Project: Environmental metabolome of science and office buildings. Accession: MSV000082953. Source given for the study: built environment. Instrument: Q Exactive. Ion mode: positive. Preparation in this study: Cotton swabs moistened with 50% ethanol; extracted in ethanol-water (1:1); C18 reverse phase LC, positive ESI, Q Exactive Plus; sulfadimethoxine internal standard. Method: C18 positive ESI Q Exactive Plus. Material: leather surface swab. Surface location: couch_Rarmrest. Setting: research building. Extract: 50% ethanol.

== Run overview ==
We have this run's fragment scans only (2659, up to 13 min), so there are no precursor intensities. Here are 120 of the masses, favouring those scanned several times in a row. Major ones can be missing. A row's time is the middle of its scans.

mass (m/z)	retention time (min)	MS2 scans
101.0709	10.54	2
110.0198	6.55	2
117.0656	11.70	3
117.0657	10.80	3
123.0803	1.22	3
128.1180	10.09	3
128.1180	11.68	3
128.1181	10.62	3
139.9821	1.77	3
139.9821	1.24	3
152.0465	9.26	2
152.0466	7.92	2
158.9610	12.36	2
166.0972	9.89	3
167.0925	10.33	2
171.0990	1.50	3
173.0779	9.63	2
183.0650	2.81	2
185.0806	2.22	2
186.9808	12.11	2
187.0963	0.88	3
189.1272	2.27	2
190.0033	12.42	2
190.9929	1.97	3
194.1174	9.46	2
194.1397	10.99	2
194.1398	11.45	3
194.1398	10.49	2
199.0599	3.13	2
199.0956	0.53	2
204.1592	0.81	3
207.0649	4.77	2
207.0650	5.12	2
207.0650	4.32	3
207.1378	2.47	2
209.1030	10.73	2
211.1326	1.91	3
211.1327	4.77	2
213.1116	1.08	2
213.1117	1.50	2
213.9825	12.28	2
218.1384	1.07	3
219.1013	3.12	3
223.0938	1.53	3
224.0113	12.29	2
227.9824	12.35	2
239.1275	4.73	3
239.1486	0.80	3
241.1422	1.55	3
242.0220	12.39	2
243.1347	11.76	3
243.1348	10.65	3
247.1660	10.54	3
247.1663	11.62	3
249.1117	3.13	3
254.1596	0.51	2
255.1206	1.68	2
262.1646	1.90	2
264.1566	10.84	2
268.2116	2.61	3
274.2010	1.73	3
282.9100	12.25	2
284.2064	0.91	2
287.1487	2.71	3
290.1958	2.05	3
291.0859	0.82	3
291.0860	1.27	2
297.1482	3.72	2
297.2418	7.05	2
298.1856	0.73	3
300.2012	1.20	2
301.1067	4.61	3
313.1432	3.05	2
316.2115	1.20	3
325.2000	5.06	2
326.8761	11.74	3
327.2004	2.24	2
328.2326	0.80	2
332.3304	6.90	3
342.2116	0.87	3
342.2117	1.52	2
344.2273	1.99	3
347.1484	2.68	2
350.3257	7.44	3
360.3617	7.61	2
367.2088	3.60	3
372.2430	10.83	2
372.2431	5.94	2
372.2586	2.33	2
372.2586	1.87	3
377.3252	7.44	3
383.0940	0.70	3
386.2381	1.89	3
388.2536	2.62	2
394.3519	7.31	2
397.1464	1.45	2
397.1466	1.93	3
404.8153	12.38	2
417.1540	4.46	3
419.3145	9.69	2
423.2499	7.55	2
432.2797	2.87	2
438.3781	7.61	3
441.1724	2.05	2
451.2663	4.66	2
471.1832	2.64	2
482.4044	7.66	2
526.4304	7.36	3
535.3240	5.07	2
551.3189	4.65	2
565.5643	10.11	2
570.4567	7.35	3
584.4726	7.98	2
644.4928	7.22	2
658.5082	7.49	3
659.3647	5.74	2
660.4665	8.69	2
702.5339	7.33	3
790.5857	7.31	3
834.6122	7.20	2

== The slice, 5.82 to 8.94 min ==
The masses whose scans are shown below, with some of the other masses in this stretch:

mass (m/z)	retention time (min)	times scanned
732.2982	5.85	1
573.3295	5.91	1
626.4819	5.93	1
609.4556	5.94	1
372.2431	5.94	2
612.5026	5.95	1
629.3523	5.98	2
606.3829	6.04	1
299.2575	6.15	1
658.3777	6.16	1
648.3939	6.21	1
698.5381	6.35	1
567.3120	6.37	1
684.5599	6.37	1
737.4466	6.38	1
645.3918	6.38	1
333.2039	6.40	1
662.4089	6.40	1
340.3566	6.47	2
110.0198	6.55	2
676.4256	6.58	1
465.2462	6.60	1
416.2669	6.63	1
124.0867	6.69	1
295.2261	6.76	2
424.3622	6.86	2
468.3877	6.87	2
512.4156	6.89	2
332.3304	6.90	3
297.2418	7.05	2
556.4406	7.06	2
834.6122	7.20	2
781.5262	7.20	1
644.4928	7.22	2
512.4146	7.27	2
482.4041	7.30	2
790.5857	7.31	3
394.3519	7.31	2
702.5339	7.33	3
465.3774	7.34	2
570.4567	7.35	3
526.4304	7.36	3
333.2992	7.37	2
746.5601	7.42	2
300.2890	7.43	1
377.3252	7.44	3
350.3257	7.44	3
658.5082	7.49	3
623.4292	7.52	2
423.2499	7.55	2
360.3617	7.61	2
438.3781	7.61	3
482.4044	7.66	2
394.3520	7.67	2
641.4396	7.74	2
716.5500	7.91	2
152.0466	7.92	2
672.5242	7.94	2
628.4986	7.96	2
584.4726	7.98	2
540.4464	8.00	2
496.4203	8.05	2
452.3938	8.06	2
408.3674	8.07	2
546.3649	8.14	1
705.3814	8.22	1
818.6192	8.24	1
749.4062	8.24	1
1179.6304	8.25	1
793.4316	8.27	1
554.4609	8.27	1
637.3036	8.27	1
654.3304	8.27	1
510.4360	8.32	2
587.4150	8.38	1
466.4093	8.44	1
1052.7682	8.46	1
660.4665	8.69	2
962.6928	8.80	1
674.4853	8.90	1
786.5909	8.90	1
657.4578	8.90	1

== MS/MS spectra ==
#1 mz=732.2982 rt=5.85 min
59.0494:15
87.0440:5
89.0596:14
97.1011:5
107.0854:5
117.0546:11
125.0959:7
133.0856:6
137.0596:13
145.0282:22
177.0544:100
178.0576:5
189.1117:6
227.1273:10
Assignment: By mass alone: 137.0596 C8H9O2+, 133.0856 C6H13O3+, 125.0959 C8H13O+, 117.0546 C5H9O3+, 107.0854 C8H11+, 97.1011 C7H13+, 89.0596 C4H9O2+, 87.0440 C4H7O2+, 59.0494 C3H7O+.

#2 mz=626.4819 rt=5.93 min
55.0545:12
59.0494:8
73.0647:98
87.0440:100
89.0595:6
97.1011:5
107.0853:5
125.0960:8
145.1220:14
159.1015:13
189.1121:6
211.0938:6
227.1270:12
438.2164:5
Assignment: By mass alone: 159.1015 C8H15O3+, 145.1220 C8H17O2+, 125.0960 C8H13O+, 107.0853 C8H11+, 89.0595 C4H9O2+, 87.0440 C4H7O2+, 73.0647 C4H9O+, 59.0494 C3H7O+, 55.0545 C4H7+. Candidate ion formulas, none certain: C32H68NO10+, score 0.12.

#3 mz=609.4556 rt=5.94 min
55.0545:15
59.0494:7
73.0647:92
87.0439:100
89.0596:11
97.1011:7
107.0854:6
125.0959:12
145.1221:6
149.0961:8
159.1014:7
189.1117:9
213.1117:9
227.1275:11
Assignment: By mass alone: 159.1014 C8H15O3+, 149.0961 C10H13O+, 145.1221 C8H17O2+, 125.0959 C8H13O+, 107.0854 C8H11+, 97.1011 C7H13+, 89.0596 C4H9O2+, 87.0439 C4H7O2+, 73.0647 C4H9O+, 59.0494 C3H7O+, 55.0545 C4H7+. Candidate ion formulas, none certain: C32H65O10+, score 0.47.

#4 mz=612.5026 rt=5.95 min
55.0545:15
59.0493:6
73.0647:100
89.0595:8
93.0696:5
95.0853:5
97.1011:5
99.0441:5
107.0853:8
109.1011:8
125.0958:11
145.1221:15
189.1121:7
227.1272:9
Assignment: By mass alone: 145.1221 C8H17O2+, 125.0958 C8H13O+, 109.1011 C8H13+, 107.0853 C8H11+, 99.0441 C5H7O2+, 97.1011 C7H13+, 95.0853 C7H11+, 89.0595 C4H9O2+, 73.0647 C4H9O+, 59.0493 C3H7O+, 55.0545 C4H7+. Candidate ion formulas, none certain: C36H70NO4S+, score 0.13.

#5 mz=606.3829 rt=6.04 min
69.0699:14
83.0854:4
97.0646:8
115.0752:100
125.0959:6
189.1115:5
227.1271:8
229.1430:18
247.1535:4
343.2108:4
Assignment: Likely formula C30H52O11 ([M+NH4]+, ion C30H56NO11+).
Peak assignments: 343.2108 C18H31O6+ | 247.1535 C12H23O5+ | 229.1430 C12H21O4+ | 227.1271 C12H19O4+ | 189.1115 C9H17O4+ | 125.0959 C8H13O+ | 115.0752 C6H11O2+ | 97.0646 C6H9O+ | 83.0854 C6H11+ | 69.0699 C5H9+
Ranked candidates for C30H52O11 [M+NH4]+: O=C(O)CCCCCOC(=O)CCCCCOC(=O)CCCCCOC(=O)CCCCCOC(=O)CCCCCO (in silico), p=0.15 | not listed, p=0.85

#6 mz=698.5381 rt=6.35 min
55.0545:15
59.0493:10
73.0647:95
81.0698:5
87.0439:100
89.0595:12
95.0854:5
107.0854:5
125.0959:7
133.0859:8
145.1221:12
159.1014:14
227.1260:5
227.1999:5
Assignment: By mass alone: 159.1014 C8H15O3+, 145.1221 C8H17O2+, 133.0859 C6H13O3+, 125.0959 C8H13O+, 107.0854 C8H11+, 89.0595 C4H9O2+, 87.0439 C4H7O2+, 81.0698 C6H9+, 73.0647 C4H9O+, 59.0493 C3H7O+, 55.0545 C4H7+. Candidate ion formulas, none certain: C40H76NO6S+, score 0.11.

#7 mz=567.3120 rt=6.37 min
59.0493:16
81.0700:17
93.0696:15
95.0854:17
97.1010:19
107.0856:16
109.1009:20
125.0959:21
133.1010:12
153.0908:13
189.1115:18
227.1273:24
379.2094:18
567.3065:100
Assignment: By mass alone: 133.1010 C10H13+, 125.0959 C8H13O+, 109.1009 C8H13+, 107.0856 C8H11+, 97.1010 C7H13+, 95.0854 C7H11+, 93.0696 C7H9+, 81.0700 C6H9+, 59.0493 C3H7O+. Candidate ion formulas, none certain: C28H48NaO10+, score 0.16.

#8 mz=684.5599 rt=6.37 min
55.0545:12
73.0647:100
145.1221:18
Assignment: By mass alone: 145.1221 C8H17O2+, 73.0647 C4H9O+, 55.0545 C4H7+.

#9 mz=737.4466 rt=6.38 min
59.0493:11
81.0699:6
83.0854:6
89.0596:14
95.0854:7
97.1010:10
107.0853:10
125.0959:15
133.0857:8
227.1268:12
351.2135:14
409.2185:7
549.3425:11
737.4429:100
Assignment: By mass alone: 133.0857 C6H13O3+, 125.0959 C8H13O+, 107.0853 C8H11+, 97.1010 C7H13+, 95.0854 C7H11+, 89.0596 C4H9O2+, 83.0854 C6H11+, 81.0699 C6H9+, 59.0493 C3H7O+. Possible markers: 133.0857 (polyethylene glycol unit), 89.0596 (polyethylene glycol unit).

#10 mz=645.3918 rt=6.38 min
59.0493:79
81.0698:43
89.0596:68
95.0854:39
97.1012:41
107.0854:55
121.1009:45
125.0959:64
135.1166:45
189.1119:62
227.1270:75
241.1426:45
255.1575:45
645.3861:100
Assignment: By mass alone: 135.1166 C10H15+, 125.0959 C8H13O+, 121.1009 C9H13+, 107.0854 C8H11+, 97.1012 C7H13+, 95.0854 C7H11+, 89.0596 C4H9O2+, 81.0698 C6H9+, 59.0493 C3H7O+. Possible markers: 89.0596 (polyethylene glycol unit).

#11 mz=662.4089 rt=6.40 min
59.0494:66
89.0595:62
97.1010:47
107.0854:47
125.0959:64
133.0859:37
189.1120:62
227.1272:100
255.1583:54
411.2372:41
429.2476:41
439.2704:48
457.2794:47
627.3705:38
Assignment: Ion formula probably C33H60NO12+. This ion alone may not settle the call.
Peak assignments: 457.2794 C24H41O8+ | 429.2476 C22H37O8+ | 411.2372 C22H35O7+ | 255.1583 C14H23O4+ | 227.1272 C12H19O4+ | 189.1120 C9H17O4+ | 133.0859 C6H13O3+ | 125.0959 C8H13O+ | 107.0854 C8H11+ | 97.1010 C7H13+ | 89.0595 C4H9O2+ | 59.0494 C3H7O+

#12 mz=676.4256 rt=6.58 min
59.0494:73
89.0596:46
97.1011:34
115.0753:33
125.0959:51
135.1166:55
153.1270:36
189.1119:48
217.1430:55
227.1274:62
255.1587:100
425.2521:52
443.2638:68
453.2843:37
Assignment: Ion formula probably C34H62NO12+.
Peak assignments: 453.2843 C25H41O7+ | 443.2638 C23H39O8+ | 425.2521 C23H37O7+ | 255.1587 C14H23O4+ | 227.1274 C12H19O4+ | 217.1430 C11H21O4+ | 189.1119 C9H17O4+ | 153.1270 C10H17O+ | 135.1166 C10H15+ | 125.0959 C8H13O+ | 115.0753 C6H11O2+ | 97.1011 C7H13+ | 89.0596 C4H9O2+ | 59.0494 C3H7O+

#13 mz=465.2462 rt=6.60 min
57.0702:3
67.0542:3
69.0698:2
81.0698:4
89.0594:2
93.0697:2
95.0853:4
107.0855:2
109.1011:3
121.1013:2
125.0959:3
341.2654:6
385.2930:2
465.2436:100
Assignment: Ion formula probably C23H38NaO8+. This ion alone may not settle the call.
Peak assignments: 465.2436 C23H38NaO8+ precursor | 125.0959 C8H13O+ | 121.1013 C9H13+ | 109.1011 C8H13+ | 107.0855 C8H11+ | 95.0853 C7H11+ | 93.0697 C7H9+ | 89.0594 C4H9O2+ | 81.0698 C6H9+ | 69.0698 C5H9+ | 67.0542 C5H7+ | 57.0702 C4H9+

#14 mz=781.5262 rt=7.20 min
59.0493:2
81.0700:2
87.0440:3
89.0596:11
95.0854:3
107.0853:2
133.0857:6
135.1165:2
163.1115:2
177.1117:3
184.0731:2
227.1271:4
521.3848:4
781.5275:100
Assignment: Likely formula C38H78O14 ([M+Na]+, ion C38H78NaO14+). Class: Organooxygen compounds. This ion alone may not settle the call.
Peak assignments: 781.5275 C38H78NaO14+ precursor | 227.1271 C12H19O4+ | 177.1117 C8H17O4+ | 163.1115 C11H15O+ | 135.1165 C10H15+ | 133.0857 C6H13O3+ | 107.0853 C8H11+ | 95.0854 C7H11+ | 89.0596 C4H9O2+ | 87.0440 C4H7O2+ | 81.0700 C6H9+ | 59.0493 C3H7O+

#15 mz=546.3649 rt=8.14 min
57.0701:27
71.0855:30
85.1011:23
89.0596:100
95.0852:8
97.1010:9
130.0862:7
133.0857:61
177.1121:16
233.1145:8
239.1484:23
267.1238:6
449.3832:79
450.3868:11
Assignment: Likely formula C25H52O9S ([M+NH4]+, ion C25H56NO9S+).
Peak assignments: 449.3832 C25H53O6+ | 239.1484 C10H23O6+ | 177.1121 C8H17O4+ | 133.0857 C6H13O3+ | 97.1010 C7H13+ | 95.0852 C7H11+ | 89.0596 C4H9O2+ | 85.1011 C6H13+ | 71.0855 C5H11+ | 57.0701 C4H9+
Ranked candidates for C25H52O9S [M+NH4]+: CCCCCCCCCCCCCCCOCCOCCOCCOCCOCCOS(=O)(=O)O, p=0.47 | not listed, p=0.53

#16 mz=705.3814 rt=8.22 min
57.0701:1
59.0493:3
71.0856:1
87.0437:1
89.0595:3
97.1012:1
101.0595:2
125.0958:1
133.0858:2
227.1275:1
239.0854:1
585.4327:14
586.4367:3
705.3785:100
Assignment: By mass alone: 133.0858 C6H13O3+, 125.0958 C8H13O+, 101.0595 C5H9O2+, 97.1012 C7H13+, 89.0595 C4H9O2+, 87.0437 C4H7O2+, 71.0856 C5H11+, 59.0493 C3H7O+, 57.0701 C4H9+. Possible markers: 89.0595 (polyethylene glycol unit).

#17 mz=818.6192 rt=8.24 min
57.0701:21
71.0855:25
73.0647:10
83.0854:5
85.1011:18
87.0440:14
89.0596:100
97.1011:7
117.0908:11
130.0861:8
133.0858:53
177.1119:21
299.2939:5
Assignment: Tentatively CCCCCCCCCCCCCCCOCCOCCOCCOCCOCCOCCOCCOCCOCCOCCOCCOCCOCCO or a related isomer (C41H84O14, [M+NH4]+). Class: Organooxygen compounds.
Peak assignments: 299.2939 C19H39O2+ | 177.1119 C8H17O4+ | 133.0858 C6H13O3+ | 117.0908 C6H13O2+ | 97.1011 C7H13+ | 89.0596 C4H9O2+ | 87.0440 C4H7O2+ | 85.1011 C6H13+ | 83.0854 C6H11+ | 73.0647 C4H9O+ | 71.0855 C5H11+ | 57.0701 C4H9+

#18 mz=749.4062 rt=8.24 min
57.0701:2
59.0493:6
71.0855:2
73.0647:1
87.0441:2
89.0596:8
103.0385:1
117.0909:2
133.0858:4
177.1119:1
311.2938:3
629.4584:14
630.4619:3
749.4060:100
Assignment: By mass alone: 133.0858 C6H13O3+, 117.0909 C6H13O2+, 103.0385 C4H7O3+, 89.0596 C4H9O2+, 87.0441 C4H7O2+, 73.0647 C4H9O+, 71.0855 C5H11+, 59.0493 C3H7O+, 57.0701 C4H9+. Possible markers: 133.0858 (polyethylene glycol unit), 89.0596 (polyethylene glycol unit).

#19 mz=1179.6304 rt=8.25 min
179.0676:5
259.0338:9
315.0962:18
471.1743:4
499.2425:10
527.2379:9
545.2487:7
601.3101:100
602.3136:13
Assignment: The ion is C56H102NaO20P2+. This ion alone may not settle the call. Some main peaks are unassigned, so the spectrum may be mixed.

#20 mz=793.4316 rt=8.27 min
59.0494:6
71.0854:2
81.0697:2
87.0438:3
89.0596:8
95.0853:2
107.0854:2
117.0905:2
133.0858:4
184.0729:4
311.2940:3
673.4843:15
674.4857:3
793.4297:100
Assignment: By mass alone: 133.0858 C6H13O3+, 117.0905 C6H13O2+, 107.0854 C8H11+, 95.0853 C7H11+, 89.0596 C4H9O2+, 87.0438 C4H7O2+, 81.0697 C6H9+, 71.0854 C5H11+, 59.0494 C3H7O+. Possible markers: 133.0858 (polyethylene glycol unit), 89.0596 (polyethylene glycol unit).

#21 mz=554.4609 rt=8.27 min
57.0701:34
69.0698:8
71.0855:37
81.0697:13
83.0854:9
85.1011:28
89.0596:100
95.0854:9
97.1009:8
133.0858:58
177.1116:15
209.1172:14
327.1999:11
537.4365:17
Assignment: Tentatively CCCCCCCCCCCCCCCOCCOCCOCCOCCOCCOCCOCCO or a related isomer (C29H60O8, [M+NH4]+). Class: Organooxygen compounds.
Peak assignments: 537.4365 C29H61O8+ | 327.1999 C14H31O8+ | 209.1172 C12H17O3+ | 97.1009 C7H13+ | 95.0854 C7H11+ | 85.1011 C6H13+ | 83.0854 C6H11+ | 81.0697 C6H9+ | 71.0855 C5H11+ | 69.0698 C5H9+ | 57.0701 C4H9+

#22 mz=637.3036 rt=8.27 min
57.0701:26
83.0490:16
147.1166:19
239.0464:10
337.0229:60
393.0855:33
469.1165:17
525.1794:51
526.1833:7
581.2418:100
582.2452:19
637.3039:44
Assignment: Ion formula probably C33H51O8P2+.
Peak assignments: 637.3039 C33H51O8P2+ precursor | 581.2418 C29H43O8P2+ | 525.1794 C25H35O8P2+ | 469.1165 C21H27O8P2+ | 393.0855 C15H23O8P2+ | 337.0229 C11H15O8P2+ | 239.0464 C11H12O4P+ | 147.1166 C11H15+ | 83.0490 C5H7O+ | 57.0701 C4H9+
Ranked candidates for C33H50O8P2 [M+H]+: CC(C)(C)c1ccc(OP2(=O)OCC3(CO2)COP(=O)(Oc2ccc(C(C)(C)C)cc2C(C)(C)C)OC3)c(C(C)(C)C)c1, p=0.47 | not listed, p=0.53

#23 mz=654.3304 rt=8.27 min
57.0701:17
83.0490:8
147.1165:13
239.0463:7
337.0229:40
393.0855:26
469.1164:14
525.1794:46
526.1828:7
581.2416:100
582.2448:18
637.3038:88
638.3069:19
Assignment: [M+NH4]+ of C33H50O8P2; best candidate, uncertain: CC(C)(C)c1ccc(OP2(=O)OCC3(CO2)COP(=O)(Oc2ccc(C(C)(C)C)cc2C(C)(C)C)OC3)c(C(C)(C)C)c1. A better scan would help confirm this.
Peak assignments: 637.3038 C33H51O8P2+ | 581.2416 C29H43O8P2+ | 525.1794 C25H35O8P2+ | 469.1164 C21H27O8P2+ | 393.0855 C15H23O8P2+ | 337.0229 C11H15O8P2+ | 239.0463 C11H12O4P+ | 147.1165 C11H15+ | 83.0490 C5H7O+ | 57.0701 C4H9+
Ranked candidates for C33H50O8P2 [M+NH4]+: CC(C)(C)c1ccc(OP2(=O)OCC3(CO2)COP(=O)(Oc2ccc(C(C)(C)C)cc2C(C)(C)C)OC3)c(C(C)(C)C)c1, p=0.60 | not listed, p=0.40

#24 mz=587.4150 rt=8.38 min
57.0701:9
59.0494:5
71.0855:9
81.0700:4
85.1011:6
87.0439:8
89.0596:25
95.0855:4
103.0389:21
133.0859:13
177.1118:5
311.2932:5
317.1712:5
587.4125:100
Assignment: Candidate ion formulas, none certain: C32H59O9+, score 0.82. If right, neutral C32H58O9, [M+H]+. If C32H59O9+: assigned product ions: 311.2932 C20H39O2+, 103.0389 C4H7O3+, 95.0855 C7H11+, 87.0439 C4H7O2+, 85.1011 C6H13+, 81.0700 C6H9+, 71.0855 C5H11+, 59.0494 C3H7O+, 57.0701 C4H9+.

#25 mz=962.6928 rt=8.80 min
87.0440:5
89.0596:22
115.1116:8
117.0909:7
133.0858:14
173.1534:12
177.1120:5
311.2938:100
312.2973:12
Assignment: Ion formula probably C48H100NO17+.
Peak assignments: 311.2938 C20H39O2+ | 177.1120 C8H17O4+ | 173.1534 C10H21O2+ | 133.0858 C6H13O3+ | 117.0909 C6H13O2+ | 115.1116 C7H15O+ | 89.0596 C4H9O2+ | 87.0440 C4H7O2+
Ranked candidates for C48H96O17 [M+NH4]+: CCCCCCCCCCCCCCCCCC(=O)OCCOCCOCCOCCOCCOCCOCCOCCOCCOCCOCCOCCOCCOCCOCCO (in silico), p=0.19 | not listed, p=0.81

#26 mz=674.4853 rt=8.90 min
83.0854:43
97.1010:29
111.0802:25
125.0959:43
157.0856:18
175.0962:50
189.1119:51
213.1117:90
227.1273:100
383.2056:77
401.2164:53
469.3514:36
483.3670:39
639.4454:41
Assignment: Ion formula probably C36H68NO10+.
Peak assignments: 639.4454 C36H63O9+ | 483.3670 C28H51O6+ | 469.3514 C27H49O6+ | 401.2164 C20H33O8+ | 227.1273 C12H19O4+ | 213.1117 C11H17O4+ | 189.1119 C9H17O4+ | 175.0962 C8H15O4+ | 157.0856 C8H13O3+ | 125.0959 C8H13O+ | 111.0802 C7H11O+ | 97.1010 C7H13+ | 83.0854 C6H11+

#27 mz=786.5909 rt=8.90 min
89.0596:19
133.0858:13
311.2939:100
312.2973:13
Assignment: Tentatively CCCCCCCCCCCCCCCCCC(=O)OCCOCCOCCOCCOCCOCCOCCOCCOCCOCCOCCO or a related isomer (C40H80O13, [M+NH4]+). Class: Fatty Acyls.
Peak assignments: 311.2939 C20H39O2+ | 133.0858 C6H13O3+ | 89.0596 C4H9O2+

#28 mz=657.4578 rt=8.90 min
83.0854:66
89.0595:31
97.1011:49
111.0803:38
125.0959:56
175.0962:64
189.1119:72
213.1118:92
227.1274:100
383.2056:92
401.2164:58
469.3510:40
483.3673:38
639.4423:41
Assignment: Ion formula probably C36H65O10+.
Peak assignments: 483.3673 C28H51O6+ | 469.3510 C27H49O6+ | 401.2164 C20H33O8+ | 383.2056 C20H31O7+ | 227.1274 C12H19O4+ | 213.1118 C11H17O4+ | 189.1119 C9H17O4+ | 175.0962 C8H15O4+ | 125.0959 C8H13O+ | 111.0803 C7H11O+ | 97.1011 C7H13+ | 83.0854 C6H11+

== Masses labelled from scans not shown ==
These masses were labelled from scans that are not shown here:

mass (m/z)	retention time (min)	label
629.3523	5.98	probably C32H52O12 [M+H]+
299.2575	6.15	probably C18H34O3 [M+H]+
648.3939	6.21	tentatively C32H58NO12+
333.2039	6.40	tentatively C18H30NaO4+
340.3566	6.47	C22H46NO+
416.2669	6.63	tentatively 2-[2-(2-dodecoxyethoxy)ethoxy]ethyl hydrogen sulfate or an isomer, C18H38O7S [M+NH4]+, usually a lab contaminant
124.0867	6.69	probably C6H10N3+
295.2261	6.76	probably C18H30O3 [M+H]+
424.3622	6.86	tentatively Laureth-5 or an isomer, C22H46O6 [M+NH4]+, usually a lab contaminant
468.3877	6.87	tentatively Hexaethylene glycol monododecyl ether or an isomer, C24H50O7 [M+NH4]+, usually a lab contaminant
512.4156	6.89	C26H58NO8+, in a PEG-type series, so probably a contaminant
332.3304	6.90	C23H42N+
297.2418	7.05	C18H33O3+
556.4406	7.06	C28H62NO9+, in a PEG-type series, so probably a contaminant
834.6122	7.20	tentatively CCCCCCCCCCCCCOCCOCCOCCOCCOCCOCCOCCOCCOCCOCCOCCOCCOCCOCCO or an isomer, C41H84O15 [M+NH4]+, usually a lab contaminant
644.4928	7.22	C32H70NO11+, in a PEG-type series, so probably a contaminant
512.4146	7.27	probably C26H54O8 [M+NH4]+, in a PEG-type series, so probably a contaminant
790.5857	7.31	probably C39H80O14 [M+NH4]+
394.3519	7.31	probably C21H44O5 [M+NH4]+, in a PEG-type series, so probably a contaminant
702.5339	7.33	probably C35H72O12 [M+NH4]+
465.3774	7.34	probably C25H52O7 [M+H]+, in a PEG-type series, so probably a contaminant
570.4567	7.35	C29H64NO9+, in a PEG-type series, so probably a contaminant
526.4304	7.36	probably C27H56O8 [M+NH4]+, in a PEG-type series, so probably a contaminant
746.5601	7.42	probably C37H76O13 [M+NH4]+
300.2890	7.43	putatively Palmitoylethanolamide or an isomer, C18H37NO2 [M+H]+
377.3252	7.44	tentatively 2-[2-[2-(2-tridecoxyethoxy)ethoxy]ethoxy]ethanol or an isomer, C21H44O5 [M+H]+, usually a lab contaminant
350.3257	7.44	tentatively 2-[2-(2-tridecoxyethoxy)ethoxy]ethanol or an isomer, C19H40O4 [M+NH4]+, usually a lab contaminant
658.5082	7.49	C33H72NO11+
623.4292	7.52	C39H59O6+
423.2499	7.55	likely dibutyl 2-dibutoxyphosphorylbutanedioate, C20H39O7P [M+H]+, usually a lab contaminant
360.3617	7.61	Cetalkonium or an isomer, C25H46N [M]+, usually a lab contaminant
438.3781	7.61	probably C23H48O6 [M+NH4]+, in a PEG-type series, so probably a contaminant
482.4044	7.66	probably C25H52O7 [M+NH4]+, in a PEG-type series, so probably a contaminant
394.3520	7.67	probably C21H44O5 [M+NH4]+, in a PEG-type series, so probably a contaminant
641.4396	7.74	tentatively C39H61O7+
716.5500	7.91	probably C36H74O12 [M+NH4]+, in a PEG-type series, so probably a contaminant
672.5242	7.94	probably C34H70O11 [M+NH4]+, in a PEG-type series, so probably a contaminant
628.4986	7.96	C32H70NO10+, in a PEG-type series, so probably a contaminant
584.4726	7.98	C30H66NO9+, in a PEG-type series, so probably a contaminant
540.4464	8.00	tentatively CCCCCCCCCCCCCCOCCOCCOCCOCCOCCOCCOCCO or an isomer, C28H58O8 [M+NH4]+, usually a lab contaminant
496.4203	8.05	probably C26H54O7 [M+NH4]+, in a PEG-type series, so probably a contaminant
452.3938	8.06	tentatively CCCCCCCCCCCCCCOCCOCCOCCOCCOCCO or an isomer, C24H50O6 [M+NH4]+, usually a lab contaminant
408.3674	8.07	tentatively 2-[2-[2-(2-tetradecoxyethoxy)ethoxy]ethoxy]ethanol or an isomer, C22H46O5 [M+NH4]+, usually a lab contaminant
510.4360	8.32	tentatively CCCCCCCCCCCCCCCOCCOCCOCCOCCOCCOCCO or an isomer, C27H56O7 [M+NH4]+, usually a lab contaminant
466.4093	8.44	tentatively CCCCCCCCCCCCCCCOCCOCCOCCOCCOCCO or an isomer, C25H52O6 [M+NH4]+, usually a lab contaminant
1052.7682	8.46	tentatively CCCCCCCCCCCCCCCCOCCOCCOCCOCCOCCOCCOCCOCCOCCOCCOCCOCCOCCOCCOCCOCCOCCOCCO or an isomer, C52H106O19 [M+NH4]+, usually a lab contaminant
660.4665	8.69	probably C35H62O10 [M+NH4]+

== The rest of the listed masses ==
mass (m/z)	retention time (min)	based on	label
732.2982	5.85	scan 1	not assigned
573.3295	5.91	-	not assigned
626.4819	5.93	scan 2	not assigned
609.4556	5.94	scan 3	not assigned
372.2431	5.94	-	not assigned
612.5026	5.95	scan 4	not assigned
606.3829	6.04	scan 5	probably C30H52O11 [M+NH4]+
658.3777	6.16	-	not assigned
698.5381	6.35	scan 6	not assigned
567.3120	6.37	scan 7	not assigned
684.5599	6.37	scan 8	not assigned
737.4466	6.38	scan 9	not assigned
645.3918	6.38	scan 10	not assigned
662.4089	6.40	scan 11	tentatively C33H60NO12+
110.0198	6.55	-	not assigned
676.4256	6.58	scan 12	tentatively C34H62NO12+
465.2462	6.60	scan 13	tentatively C23H38NaO8+
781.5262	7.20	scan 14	probably C38H78O14 [M+Na]+
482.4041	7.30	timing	probably [M+NH4]+ of the molecule that gives 465.3774 (C25H52O7), in a PEG-type series, so probably a contaminant
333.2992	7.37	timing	probably [M+H]+ of the molecule that gives 350.3257 (tentatively 2-[2-(2-tridecoxyethoxy)ethoxy]ethanol or an isomer), usually a lab contaminant
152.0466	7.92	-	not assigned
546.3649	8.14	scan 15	probably C25H52O9S [M+NH4]+
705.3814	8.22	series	probably an ethoxylated polymer, in a series with steps of C2H4O
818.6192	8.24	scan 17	tentatively CCCCCCCCCCCCCCCOCCOCCOCCOCCOCCOCCOCCOCCOCCOCCOCCOCCOCCO or an isomer, C41H84O14 [M+NH4]+, usually a lab contaminant
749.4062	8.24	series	probably an ethoxylated polymer, in a series with steps of C2H4O
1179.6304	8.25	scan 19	probably C56H102NaO20P2+ (the spectrum may be mixed)
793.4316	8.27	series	probably an ethoxylated polymer, in a series with steps of C2H4O
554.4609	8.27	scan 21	tentatively CCCCCCCCCCCCCCCOCCOCCOCCOCCOCCOCCOCCO or an isomer, C29H60O8 [M+NH4]+, usually a lab contaminant
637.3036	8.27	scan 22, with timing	probably [M+H]+ of the molecule that gives 654.3304 (C33H50O8P2), usually a lab contaminant
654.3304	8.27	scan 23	tentatively CC(C)(C)c1ccc(OP2(=O)OCC3(CO2)COP(=O)(Oc2ccc(C(C)(C)C)cc2C(C)(C)C)OC3)c(C(C)(C)C)c1, C33H50O8P2 [M+NH4]+, usually a lab contaminant
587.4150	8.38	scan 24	not assigned
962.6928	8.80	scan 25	tentatively C48H100NO17+
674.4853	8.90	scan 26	tentatively C36H68NO10+
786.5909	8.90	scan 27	tentatively CCCCCCCCCCCCCCCCCC(=O)OCCOCCOCCOCCOCCOCCOCCOCCOCCOCCOCCO or an isomer, C40H80O13 [M+NH4]+, usually a lab contaminant
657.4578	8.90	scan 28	tentatively C36H65O10+

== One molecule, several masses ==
- At 7.34 min, 2 masses probably come from one molecule, C25H52O7, in a PEG-type series, so probably a contaminant: 465.3774 [M+H]+ and 482.4041 [M+NH4]+.
- At 7.44 min, 2 masses probably come from one molecule, tentatively 2-[2-(2-tridecoxyethoxy)ethoxy]ethanol or an isomer (C19H40O4), usually a lab contaminant: 350.3257 [M+NH4]+ and 333.2992 [M+H]+.
- At 8.27 min, 2 masses probably come from one molecule, tentatively CC(C)(C)c1ccc(OP2(=O)OCC3(CO2)COP(=O)(Oc2ccc(C(C)(C)C)cc2C(C)(C)C)OC3)c(C(C)(C)C)c1 (C33H50O8P2), usually a lab contaminant: 654.3304 [M+NH4]+ and 637.3036 [M+H]+.